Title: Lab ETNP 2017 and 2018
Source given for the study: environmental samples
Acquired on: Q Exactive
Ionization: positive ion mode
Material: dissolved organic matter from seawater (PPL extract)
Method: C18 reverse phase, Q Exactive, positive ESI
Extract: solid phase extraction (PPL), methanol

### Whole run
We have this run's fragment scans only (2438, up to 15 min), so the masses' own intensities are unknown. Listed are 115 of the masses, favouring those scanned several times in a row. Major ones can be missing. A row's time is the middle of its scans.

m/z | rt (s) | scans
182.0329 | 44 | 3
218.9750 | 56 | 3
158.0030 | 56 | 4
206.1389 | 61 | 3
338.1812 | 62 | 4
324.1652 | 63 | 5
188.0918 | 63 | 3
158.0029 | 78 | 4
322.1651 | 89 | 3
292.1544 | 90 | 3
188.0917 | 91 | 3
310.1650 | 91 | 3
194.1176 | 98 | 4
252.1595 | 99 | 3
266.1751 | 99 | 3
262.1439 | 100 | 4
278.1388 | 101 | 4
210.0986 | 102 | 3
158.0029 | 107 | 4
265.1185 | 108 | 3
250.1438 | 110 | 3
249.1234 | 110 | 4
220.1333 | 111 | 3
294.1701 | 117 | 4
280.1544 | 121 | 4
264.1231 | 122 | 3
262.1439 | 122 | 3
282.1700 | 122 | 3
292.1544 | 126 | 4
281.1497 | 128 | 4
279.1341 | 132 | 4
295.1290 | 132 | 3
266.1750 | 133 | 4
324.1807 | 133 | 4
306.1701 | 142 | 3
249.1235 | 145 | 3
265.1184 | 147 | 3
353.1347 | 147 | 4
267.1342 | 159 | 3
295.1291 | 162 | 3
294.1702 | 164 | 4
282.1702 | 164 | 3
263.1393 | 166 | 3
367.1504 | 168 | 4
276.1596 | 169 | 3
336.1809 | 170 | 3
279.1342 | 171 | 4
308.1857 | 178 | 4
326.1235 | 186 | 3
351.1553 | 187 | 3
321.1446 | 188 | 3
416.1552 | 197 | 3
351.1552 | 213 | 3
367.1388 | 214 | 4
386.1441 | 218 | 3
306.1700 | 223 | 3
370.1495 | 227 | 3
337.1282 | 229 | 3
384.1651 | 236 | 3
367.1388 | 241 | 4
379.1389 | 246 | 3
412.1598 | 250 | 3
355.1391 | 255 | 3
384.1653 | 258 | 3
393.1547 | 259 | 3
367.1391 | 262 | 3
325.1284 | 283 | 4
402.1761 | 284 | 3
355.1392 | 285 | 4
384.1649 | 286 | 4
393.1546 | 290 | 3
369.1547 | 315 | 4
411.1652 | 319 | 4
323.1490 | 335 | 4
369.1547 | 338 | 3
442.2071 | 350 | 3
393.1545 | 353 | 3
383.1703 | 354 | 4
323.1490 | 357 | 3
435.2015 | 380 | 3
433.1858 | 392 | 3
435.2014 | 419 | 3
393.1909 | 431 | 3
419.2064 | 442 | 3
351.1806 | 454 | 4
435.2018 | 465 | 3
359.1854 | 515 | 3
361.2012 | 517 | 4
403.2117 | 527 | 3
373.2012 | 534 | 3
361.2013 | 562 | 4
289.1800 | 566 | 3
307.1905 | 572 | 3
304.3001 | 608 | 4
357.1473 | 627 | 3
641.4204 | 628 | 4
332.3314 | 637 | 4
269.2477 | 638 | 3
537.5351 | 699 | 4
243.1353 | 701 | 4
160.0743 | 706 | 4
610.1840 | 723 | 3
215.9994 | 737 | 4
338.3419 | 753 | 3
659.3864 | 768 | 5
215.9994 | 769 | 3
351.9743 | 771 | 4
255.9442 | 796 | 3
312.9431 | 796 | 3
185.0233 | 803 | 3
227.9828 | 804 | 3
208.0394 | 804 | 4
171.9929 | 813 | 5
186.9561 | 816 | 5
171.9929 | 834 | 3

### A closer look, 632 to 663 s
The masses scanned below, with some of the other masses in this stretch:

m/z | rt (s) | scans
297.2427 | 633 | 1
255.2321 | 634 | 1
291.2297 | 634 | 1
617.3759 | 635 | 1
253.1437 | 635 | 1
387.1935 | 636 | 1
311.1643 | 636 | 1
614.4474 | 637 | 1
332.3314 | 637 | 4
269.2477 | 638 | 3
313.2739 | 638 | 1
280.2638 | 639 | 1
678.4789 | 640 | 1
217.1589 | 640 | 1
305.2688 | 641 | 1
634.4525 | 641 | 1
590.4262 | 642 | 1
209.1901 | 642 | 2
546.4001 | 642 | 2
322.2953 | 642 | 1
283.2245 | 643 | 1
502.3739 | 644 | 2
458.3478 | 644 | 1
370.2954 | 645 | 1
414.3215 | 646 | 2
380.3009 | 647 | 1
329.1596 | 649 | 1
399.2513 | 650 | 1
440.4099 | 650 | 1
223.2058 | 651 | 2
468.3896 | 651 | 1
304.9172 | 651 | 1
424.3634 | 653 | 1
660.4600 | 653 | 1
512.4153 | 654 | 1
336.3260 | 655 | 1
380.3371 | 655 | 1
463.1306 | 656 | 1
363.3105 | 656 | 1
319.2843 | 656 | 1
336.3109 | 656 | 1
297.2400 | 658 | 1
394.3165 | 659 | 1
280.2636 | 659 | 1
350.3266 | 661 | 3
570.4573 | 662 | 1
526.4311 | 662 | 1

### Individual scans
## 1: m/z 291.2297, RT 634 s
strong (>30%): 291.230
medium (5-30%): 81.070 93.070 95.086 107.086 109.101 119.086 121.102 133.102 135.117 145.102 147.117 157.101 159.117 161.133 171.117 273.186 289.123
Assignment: C17H32NaO2+; most likely C17H32O2 as [M+Na]+. No structure assigned. Another ion of the same compound would help confirm this.
Fragment ions: m/z 81.070 C6H9+; m/z 93.070 C7H9+; m/z 95.086 C7H11+; m/z 107.086 C8H11+; m/z 109.101 C8H13+; m/z 119.086 C9H11+; m/z 121.102 C9H13+; m/z 133.102 C10H13+; m/z 135.117 C10H15+; m/z 147.117 C11H15+; m/z 291.230 precursor

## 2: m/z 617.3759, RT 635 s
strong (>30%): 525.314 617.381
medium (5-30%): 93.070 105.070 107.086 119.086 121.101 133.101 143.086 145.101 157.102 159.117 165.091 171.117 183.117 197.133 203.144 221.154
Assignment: Fragments with one fitting formula: 171.117 C13H15+, 165.091 C10H13O2+, 159.117 C12H15+, 157.102 C12H13+, 145.101 C11H13+, 143.086 C11H11+, 133.101 C10H13+, 121.101 C9H13+, 119.086 C9H11+, 107.086 C8H11+, 105.070 C8H9+, 93.070 C7H9+. Tentative formulas, best first: C29H53N4O10+ 0.21; C39H54O4P+ 0.19.

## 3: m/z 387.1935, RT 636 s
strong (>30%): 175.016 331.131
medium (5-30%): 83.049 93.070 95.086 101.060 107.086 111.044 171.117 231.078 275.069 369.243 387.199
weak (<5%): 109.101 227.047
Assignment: Losses from the precursor: C4H8 to 331.131. Fragments with one fitting formula: 171.117 C13H15+, 111.044 C6H7O2+, 107.086 C8H11+, 101.060 C5H9O2+, 95.086 C7H11+, 93.070 C7H9+, 83.049 C5H7O+. Tentative formulas, best first: C19H32O6P+ 0.39; C24H28NaO3+ 0.09.

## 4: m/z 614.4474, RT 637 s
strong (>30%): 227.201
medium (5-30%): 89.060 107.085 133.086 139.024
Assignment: [M+NH4]+ of C30H60O11; probably CCCCCCCCCCCC(=O)OCCOCCOCCOCCOCCOCCOCCOCCOCCO or a near isomer. Class: Fatty Acyls.
Fragment ions: m/z 89.060 C4H9O2+; m/z 107.085 C8H11+; m/z 133.086 C6H13O3+; m/z 139.024 C3H7O6+; m/z 227.201 C14H27O2+

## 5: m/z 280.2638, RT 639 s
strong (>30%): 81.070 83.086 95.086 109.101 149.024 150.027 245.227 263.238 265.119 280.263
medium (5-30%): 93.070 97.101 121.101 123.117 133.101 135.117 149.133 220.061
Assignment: The ion is C18H34NO+. Class: Fatty Acyls.
Fragment ions: m/z 81.070 C6H9+; m/z 83.086 C6H11+; m/z 93.070 C7H9+; m/z 95.086 C7H11+; m/z 97.101 C7H13+; m/z 109.101 C8H13+; m/z 121.101 C9H13+; m/z 123.117 C9H15+; m/z 133.101 C10H13+; m/z 135.117 C10H15+; m/z 149.133 C11H17+; m/z 245.227 C18H29+ loss of H2O + NH3; m/z 263.238 C18H31O+ loss of NH3; m/z 280.263 precursor

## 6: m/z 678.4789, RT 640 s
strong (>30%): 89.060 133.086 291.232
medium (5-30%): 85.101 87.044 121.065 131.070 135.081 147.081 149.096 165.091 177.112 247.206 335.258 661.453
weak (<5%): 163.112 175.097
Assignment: Tentatively CCCCCCCCCc1ccc(OCCOCCOCCOCCOCCOCCOCCOCCOCCOCCO)cc1 or a related isomer (C35H64O11, [M+NH4]+). Class: Phenol ethers.
Fragment ions: m/z 85.101 C6H13+; m/z 87.044 C4H7O2+; m/z 89.060 C4H9O2+; m/z 121.065 C8H9O+; m/z 131.070 C6H11O3+; m/z 133.086 C6H13O3+; m/z 135.081 C9H11O+; m/z 147.081 C10H11O+; m/z 149.096 C10H13O+; m/z 163.112 C11H15O+; m/z 165.091 C10H13O2+; m/z 175.097 C8H15O4+; m/z 177.112 C8H17O4+; m/z 247.206 C17H27O+; m/z 291.232 C19H31O2+; m/z 335.258 C21H35O3+; m/z 661.453 C35H65O11+ loss of NH3
Possible structures for C35H64O11 [M+NH4]+ (probability): CCCCCCCCCc1ccc(OCCOCCOCCOCCOCCOCCOCCOCCOCCOCCO)cc1: 18%; CCCCCCC(C)(C)c1ccc(OCCOCCOCCOCCOCCOCCOCCOCCOCCOCCO)cc1: 14%; CC(C)CC(C)CC(C)c1ccc(OCCOCCOCCOCCOCCOCCOCCOCCOCCOCCO)cc1: 6%; something else: 62%

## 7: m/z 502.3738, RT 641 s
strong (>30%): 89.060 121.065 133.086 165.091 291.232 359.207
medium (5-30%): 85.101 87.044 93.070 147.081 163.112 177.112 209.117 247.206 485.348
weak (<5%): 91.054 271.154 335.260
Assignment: C27H52NO7+; most likely C27H48O7 as [M+NH4]+. No structure assigned. Class: Benzene and substituted derivatives.
Fragment ions: m/z 85.101 C6H13+; m/z 87.044 C4H7O2+; m/z 91.054 C7H7+; m/z 93.070 C7H9+; m/z 121.065 C8H9O+; m/z 147.081 C10H11O+; m/z 163.112 C11H15O+; m/z 165.091 C10H13O2+; m/z 209.117 C12H17O3+; m/z 247.206 C17H27O+; m/z 271.154 C14H23O5+; m/z 359.207 C18H31O7+; m/z 485.348 C27H49O7+ loss of NH3
Possible structures for C27H48O7 [M+NH4]+ (probability): CCCCCCC(C)(C)c1ccc(OCCOCCOCCOCCOCCOCCO)cc1: 21%; CCCCCCCCCc1ccc(OCCOCCOCCOCCOCCOCCO)cc1: 14%; something else: 65%

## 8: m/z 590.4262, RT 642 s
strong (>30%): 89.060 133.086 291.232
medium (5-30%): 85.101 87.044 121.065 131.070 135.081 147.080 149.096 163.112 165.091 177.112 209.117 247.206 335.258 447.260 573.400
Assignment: Tentatively CCCCCCCCCc1ccc(OCCOCCOCCOCCOCCOCCOCCOCCO)cc1 or a related isomer (C31H56O9, [M+NH4]+). Class: Phenol ethers.
Fragment ions: m/z 85.101 C6H13+; m/z 87.044 C4H7O2+; m/z 121.065 C8H9O+; m/z 131.070 C6H11O3+; m/z 135.081 C9H11O+; m/z 147.080 C10H11O+; m/z 149.096 C10H13O+; m/z 163.112 C11H15O+; m/z 165.091 C10H13O2+; m/z 209.117 C12H17O3+; m/z 247.206 C17H27O+; m/z 291.232 C19H31O2+; m/z 447.260 C22H39O9+; m/z 573.400 C31H57O9+ loss of NH3
Possible structures for C31H56O9 [M+NH4]+ (probability): CCCCCCCCCc1ccc(OCCOCCOCCOCCOCCOCCOCCOCCO)cc1: 30%; CCCCCCC(C)(C)c1ccc(OCCOCCOCCOCCOCCOCCOCCOCCO)cc1: 20%; something else: 50%

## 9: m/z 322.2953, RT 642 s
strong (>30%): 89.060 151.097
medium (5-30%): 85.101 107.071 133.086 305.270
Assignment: Tentatively 2-[2-(2-undecoxyethoxy)ethoxy]ethanol, CCCCCCCCCCCOCCOCCOCCO or a related isomer (C17H36O4, [M+NH4]+). Class: Organooxygen compounds.
Fragment ions: m/z 85.101 C6H13+; m/z 107.071 C4H11O3+; m/z 151.097 C6H15O4+; m/z 305.270 C17H37O4+ loss of NH3

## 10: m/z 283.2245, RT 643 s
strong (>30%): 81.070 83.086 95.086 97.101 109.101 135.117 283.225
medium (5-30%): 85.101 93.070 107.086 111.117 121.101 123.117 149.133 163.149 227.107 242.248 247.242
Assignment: C15H32NaO3+; most likely C15H32O3 as [M+Na]+. No structure assigned. Another ion of the same compound would help confirm this.
Fragment ions: m/z 81.070 C6H9+; m/z 83.086 C6H11+; m/z 85.101 C6H13+; m/z 93.070 C7H9+; m/z 95.086 C7H11+; m/z 97.101 C7H13+; m/z 107.086 C8H11+; m/z 109.101 C8H13+; m/z 111.117 C8H15+; m/z 121.101 C9H13+; m/z 123.117 C9H15+; m/z 135.117 C10H15+; m/z 149.133 C11H17+; m/z 163.149 C12H19+; m/z 283.225 precursor

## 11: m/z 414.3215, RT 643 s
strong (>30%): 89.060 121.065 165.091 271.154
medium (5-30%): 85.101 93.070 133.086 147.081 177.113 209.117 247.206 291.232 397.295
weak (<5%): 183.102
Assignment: C23H44NO5+; most likely C23H40O5 as [M+NH4]+. No structure assigned.
Fragment ions: m/z 85.101 C6H13+; m/z 93.070 C7H9+; m/z 121.065 C8H9O+; m/z 147.081 C10H11O+; m/z 165.091 C10H13O2+; m/z 183.102 C10H15O3+; m/z 209.117 C12H17O3+; m/z 271.154 C14H23O5+; m/z 397.295 C23H41O5+ loss of NH3

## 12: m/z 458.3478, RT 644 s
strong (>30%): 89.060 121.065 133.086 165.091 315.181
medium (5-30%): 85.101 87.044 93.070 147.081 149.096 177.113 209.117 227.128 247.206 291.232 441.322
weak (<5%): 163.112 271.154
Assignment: C25H48NO6+; most likely C25H44O6 as [M+NH4]+. No structure assigned. Class: Benzene and substituted derivatives.
Fragment ions: m/z 85.101 C6H13+; m/z 87.044 C4H7O2+; m/z 93.070 C7H9+; m/z 121.065 C8H9O+; m/z 147.081 C10H11O+; m/z 149.096 C10H13O+; m/z 163.112 C11H15O+; m/z 165.091 C10H13O2+; m/z 209.117 C12H17O3+; m/z 227.128 C12H19O4+; m/z 247.206 C17H27O+; m/z 271.154 C14H23O5+; m/z 315.181 C16H27O6+; m/z 441.322 C25H45O6+ loss of NH3
Possible structures for C25H44O6 [M+NH4]+ (probability): CCCCCCC(C)(C)c1ccc(OCCOCCOCCOCCOCCO)cc1: 28%; CCCCCCCCCc1ccc(OCCOCCOCCOCCOCCO)cc1: 14%; something else: 58%

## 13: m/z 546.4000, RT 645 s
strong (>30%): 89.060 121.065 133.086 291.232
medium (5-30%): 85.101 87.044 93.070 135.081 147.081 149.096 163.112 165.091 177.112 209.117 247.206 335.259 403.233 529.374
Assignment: Tentatively CCCCCCCCCc1ccc(OCCOCCOCCOCCOCCOCCOCCO)cc1 or a related isomer (C29H52O8, [M+NH4]+). Class: Benzene and substituted derivatives.
Fragment ions: m/z 85.101 C6H13+; m/z 87.044 C4H7O2+; m/z 93.070 C7H9+; m/z 121.065 C8H9O+; m/z 135.081 C9H11O+; m/z 147.081 C10H11O+; m/z 149.096 C10H13O+; m/z 163.112 C11H15O+; m/z 165.091 C10H13O2+; m/z 209.117 C12H17O3+; m/z 247.206 C17H27O+; m/z 291.232 C19H31O2+; m/z 403.233 C20H35O8+; m/z 529.374 C29H53O8+ loss of NH3
Possible structures for C29H52O8 [M+NH4]+ (probability): CCCCCCCCCc1ccc(OCCOCCOCCOCCOCCOCCOCCO)cc1: 22%; CCCCCCC(C)(C)c1ccc(OCCOCCOCCOCCOCCOCCOCCO)cc1: 18%; something else: 60%

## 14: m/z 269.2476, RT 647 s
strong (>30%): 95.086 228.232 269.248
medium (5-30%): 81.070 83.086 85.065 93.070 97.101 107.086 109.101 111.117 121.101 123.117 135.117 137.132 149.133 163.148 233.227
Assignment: This mass peaks at the same time as that of scan 1, and the two masses fit one molecule, C17H32O2, as [M+Na]+ there and [M+H]+ here. The ion is then C17H33O2+.
Fragment ions: m/z 81.070 C6H9+; m/z 83.086 C6H11+; m/z 85.065 C5H9O+; m/z 93.070 C7H9+; m/z 95.086 C7H11+; m/z 97.101 C7H13+; m/z 107.086 C8H11+; m/z 109.101 C8H13+; m/z 111.117 C8H15+; m/z 121.101 C9H13+; m/z 123.117 C9H15+; m/z 135.117 C10H15+; m/z 137.132 C10H17+; m/z 233.227 C17H29+ loss of 2 H2O; m/z 269.248 precursor

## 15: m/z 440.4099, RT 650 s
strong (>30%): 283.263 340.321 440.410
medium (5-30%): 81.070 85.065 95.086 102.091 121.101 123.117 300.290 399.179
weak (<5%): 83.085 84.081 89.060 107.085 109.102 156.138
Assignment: C27H54NO3+; most likely C27H53NO3 as [M+H]+. No structure assigned.
Fragment ions: m/z 81.070 C6H9+; m/z 83.085 C6H11+; m/z 84.081 C5H10N+; m/z 85.065 C5H9O+; m/z 95.086 C7H11+; m/z 102.091 C5H12NO+; m/z 107.085 C8H11+; m/z 109.102 C8H13+; m/z 121.101 C9H13+; m/z 123.117 C9H15+; m/z 156.138 C9H18NO+; m/z 283.263 C18H35O2+; m/z 300.290 C18H38NO2+; m/z 340.321 C21H42NO2+; m/z 440.410 precursor
Possible structures for C27H53NO3 [M+H]+ (probability): CCCCCCCCCCCCCCCC(=O)OCCN1C(C)(C)CC(O)CC1(C)C (in silico): 20%; something else: 80%

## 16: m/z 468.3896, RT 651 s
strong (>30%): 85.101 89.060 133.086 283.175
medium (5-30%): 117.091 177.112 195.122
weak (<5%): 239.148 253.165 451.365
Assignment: C24H54NO7+; most likely C24H50O7 as [M+NH4]+. No structure assigned. Class: Organooxygen compounds.
Fragment ions: m/z 85.101 C6H13+; m/z 117.091 C6H13O2+; m/z 195.122 C8H19O5+; m/z 253.165 C11H25O6+; m/z 283.175 C12H27O7+
Possible structures for C24H50O7 [M+NH4]+ (probability): Hexaethylene glycol monododecyl ether, CCCCCCCCCCCCOCCOCCOCCOCCOCCOCCO: 38%; CCCCCCCCCCC(C)OCCOCCOCCOCCOCCOCCO (in silico): 5%; something else: 57%

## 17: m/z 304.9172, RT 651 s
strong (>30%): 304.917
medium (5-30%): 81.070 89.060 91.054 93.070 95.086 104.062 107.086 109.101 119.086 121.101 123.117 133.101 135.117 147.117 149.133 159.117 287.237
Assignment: Fragments with one fitting formula: 95.086 C7H11+, 93.070 C7H9+, 91.054 C7H7+, 89.060 C4H9O2+, 81.070 C6H9+.

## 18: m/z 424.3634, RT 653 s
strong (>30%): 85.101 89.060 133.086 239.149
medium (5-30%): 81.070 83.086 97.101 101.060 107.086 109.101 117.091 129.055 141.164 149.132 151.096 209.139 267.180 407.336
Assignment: [M+NH4]+ of C22H46O6; probably Laureth-5, CCCCCCCCCCCCOCCOCCOCCOCCOCCO or a near isomer. Class: Organooxygen compounds.
Fragment ions: m/z 81.070 C6H9+; m/z 83.086 C6H11+; m/z 85.101 C6H13+; m/z 97.101 C7H13+; m/z 101.060 C5H9O2+; m/z 107.086 C8H11+; m/z 109.101 C8H13+; m/z 117.091 C6H13O2+; m/z 129.055 C6H9O3+; m/z 141.164 C10H21+; m/z 149.132 C11H17+; m/z 151.096 C6H15O4+; m/z 209.139 C9H21O5+; m/z 239.149 C10H23O6+; m/z 267.180 C12H27O6+; m/z 407.336 C22H47O6+ loss of NH3

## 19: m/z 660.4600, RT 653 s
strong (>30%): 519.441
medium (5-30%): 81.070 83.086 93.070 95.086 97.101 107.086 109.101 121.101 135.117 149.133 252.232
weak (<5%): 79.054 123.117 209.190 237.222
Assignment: Level 3: PE 30:2 | C35H66NO8P | [M+H]+.
Fragment ions: m/z 79.054 C6H7+; m/z 81.070 C6H9+; m/z 83.086 C6H11+; m/z 93.070 C7H9+; m/z 95.086 C7H11+; m/z 97.101 C7H13+; m/z 107.086 C8H11+; m/z 109.101 C8H13+; m/z 121.101 C9H13+; m/z 123.117 C9H15+; m/z 135.117 C10H15+; m/z 149.133 C11H17+; m/z 209.190 C14H25O+; m/z 237.222 C16H29O+; m/z 252.232 C16H30NO+; m/z 519.441 C33H59O4+

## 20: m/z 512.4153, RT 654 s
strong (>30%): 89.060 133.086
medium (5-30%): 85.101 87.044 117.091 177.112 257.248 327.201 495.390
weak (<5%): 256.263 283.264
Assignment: [M+NH4]+ of C26H54O8; probably Dodecylheptaglycol, CCCCCCCCCCCCOCCOCCOCCOCCOCCOCCOCCO or a near isomer. Class: Organooxygen compounds.
Fragment ions: m/z 85.101 C6H13+; m/z 87.044 C4H7O2+; m/z 89.060 C4H9O2+; m/z 117.091 C6H13O2+; m/z 133.086 C6H13O3+; m/z 177.112 C8H17O4+; m/z 256.263 C16H34NO+; m/z 257.248 C16H33O2+; m/z 327.201 C14H31O8+; m/z 495.390 C26H55O8+ loss of NH3

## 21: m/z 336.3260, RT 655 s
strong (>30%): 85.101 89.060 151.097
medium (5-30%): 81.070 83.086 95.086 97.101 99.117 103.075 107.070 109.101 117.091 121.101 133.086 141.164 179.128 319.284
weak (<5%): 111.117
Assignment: Tentative composition C22H42NO+. This scan alone may not settle the call. Some main peaks are unassigned, so the spectrum may be mixed.

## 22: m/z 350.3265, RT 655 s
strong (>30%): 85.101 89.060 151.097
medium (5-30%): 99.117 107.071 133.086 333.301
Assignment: Tentatively 2-[2-(2-tridecoxyethoxy)ethoxy]ethanol, CCCCCCCCCCCCCOCCOCCOCCO or a related isomer (C19H40O4, [M+NH4]+). Class: Organooxygen compounds.
Fragment ions: m/z 85.101 C6H13+; m/z 99.117 C7H15+; m/z 107.071 C4H11O3+; m/z 151.097 C6H15O4+; m/z 333.301 C19H41O4+ loss of NH3

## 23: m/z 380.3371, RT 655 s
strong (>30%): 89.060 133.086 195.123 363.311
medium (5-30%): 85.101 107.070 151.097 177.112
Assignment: [M+NH4]+ of C20H42O5; probably 3,6,9,12-Tetraoxatetracosan-1-ol, CCCCCCCCCCCCOCCOCCOCCOCCO or a near isomer. Class: Organooxygen compounds.
Fragment ions: m/z 85.101 C6H13+; m/z 107.070 C4H11O3+; m/z 151.097 C6H15O4+; m/z 195.123 C8H19O5+; m/z 363.311 C20H43O5+ loss of NH3

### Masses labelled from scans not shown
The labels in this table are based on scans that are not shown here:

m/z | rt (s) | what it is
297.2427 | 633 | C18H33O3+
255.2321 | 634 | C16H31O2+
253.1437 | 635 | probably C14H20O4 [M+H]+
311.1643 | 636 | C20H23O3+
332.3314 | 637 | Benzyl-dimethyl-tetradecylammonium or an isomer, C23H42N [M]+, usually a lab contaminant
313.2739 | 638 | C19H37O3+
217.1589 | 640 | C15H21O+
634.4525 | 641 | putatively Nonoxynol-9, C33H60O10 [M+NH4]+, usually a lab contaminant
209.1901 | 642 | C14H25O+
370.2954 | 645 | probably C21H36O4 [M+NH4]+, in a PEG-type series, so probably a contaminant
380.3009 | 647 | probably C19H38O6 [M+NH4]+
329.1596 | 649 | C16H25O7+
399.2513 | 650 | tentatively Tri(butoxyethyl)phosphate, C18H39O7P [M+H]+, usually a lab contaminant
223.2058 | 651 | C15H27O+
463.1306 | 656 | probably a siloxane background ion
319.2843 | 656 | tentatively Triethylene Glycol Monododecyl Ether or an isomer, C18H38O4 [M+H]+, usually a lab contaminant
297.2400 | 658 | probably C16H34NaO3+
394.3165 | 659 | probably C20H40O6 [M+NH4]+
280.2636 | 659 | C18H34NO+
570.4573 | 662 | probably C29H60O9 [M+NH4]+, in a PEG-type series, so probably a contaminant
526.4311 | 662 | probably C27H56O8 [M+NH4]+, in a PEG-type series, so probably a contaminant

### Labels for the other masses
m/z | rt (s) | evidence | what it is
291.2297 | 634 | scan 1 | probably C17H32O2 [M+Na]+
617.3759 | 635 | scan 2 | unknown
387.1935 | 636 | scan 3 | unknown
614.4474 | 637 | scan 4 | likely CCCCCCCCCCCC(=O)OCCOCCOCCOCCOCCOCCOCCOCCOCCO or an isomer, C30H60O11 [M+NH4]+, usually a lab contaminant
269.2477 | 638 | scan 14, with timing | probably [M+H]+ of the molecule that gives 291.2297 (C17H32O2)
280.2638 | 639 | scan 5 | C18H34NO+
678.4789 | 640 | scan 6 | tentatively CCCCCCCCCc1ccc(OCCOCCOCCOCCOCCOCCOCCOCCOCCOCCO)cc1 or an isomer, C35H64O11 [M+NH4]+, usually a lab contaminant
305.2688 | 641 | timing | probably [M+H]+ of the molecule that gives 322.2953 (tentatively 2-[2-(2-undecoxyethoxy)ethoxy]ethanol or an isomer), usually a lab contaminant
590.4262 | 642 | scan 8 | tentatively CCCCCCCCCc1ccc(OCCOCCOCCOCCOCCOCCOCCOCCO)cc1 or an isomer, C31H56O9 [M+NH4]+, usually a lab contaminant
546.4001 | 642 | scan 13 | tentatively CCCCCCCCCc1ccc(OCCOCCOCCOCCOCCOCCOCCO)cc1 or an isomer, C29H52O8 [M+NH4]+, usually a lab contaminant
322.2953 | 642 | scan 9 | tentatively 2-[2-(2-undecoxyethoxy)ethoxy]ethanol or an isomer, C17H36O4 [M+NH4]+, usually a lab contaminant
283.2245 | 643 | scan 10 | probably C15H32O3 [M+Na]+
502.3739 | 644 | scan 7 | probably C27H48O7 [M+NH4]+, in a PEG-type series, so probably a contaminant
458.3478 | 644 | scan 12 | probably C25H44O6 [M+NH4]+, in a PEG-type series, so probably a contaminant
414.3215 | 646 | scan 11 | probably C23H40O5 [M+NH4]+, in a PEG-type series, so probably a contaminant
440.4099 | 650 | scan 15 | probably C27H53NO3 [M+H]+
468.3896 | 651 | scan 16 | probably C24H50O7 [M+NH4]+, in a PEG-type series, so probably a contaminant
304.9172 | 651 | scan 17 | unknown
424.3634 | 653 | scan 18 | likely Laureth-5 or an isomer, C22H46O6 [M+NH4]+, usually a lab contaminant
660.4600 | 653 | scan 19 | PE 30:2, C35H66NO8P [M+H]+
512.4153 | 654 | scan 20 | likely Dodecylheptaglycol or an isomer, C26H54O8 [M+NH4]+, usually a lab contaminant
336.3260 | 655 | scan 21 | tentatively C22H42NO+ (the spectrum may be mixed)
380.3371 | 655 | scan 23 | likely 3,6,9,12-Tetraoxatetracosan-1-ol or an isomer, C20H42O5 [M+NH4]+, usually a lab contaminant
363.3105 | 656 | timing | probably [M+H]+ of the molecule that gives 380.3371 (likely 3,6,9,12-Tetraoxatetracosan-1-ol or an isomer), usually a lab contaminant
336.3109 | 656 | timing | probably [M+NH4]+ of the molecule that gives 319.2843 (tentatively Triethylene Glycol Monododecyl Ether or an isomer), usually a lab contaminant
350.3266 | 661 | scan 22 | tentatively 2-[2-(2-tridecoxyethoxy)ethoxy]ethanol or an isomer, C19H40O4 [M+NH4]+, usually a lab contaminant

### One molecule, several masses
- At 634 s, 2 masses probably come from one molecule, C17H32O2: 291.2297 [M+Na]+ and 269.2477 [M+H]+.
- At 642 s, 2 masses probably come from one molecule, tentatively 2-[2-(2-undecoxyethoxy)ethoxy]ethanol or an isomer (C17H36O4), usually a lab contaminant: 322.2953 [M+NH4]+ and 305.2688 [M+H]+.
- At 655 s, 2 masses probably come from one molecule, likely 3,6,9,12-Tetraoxatetracosan-1-ol or an isomer (C20H42O5), usually a lab contaminant: 380.3371 [M+NH4]+ and 363.3105 [M+H]+.
- At 656 s, 2 masses probably come from one molecule, tentatively Triethylene Glycol Monododecyl Ether or an isomer (C18H38O4), usually a lab contaminant: 319.2843 [M+H]+ and 336.3109 [M+NH4]+.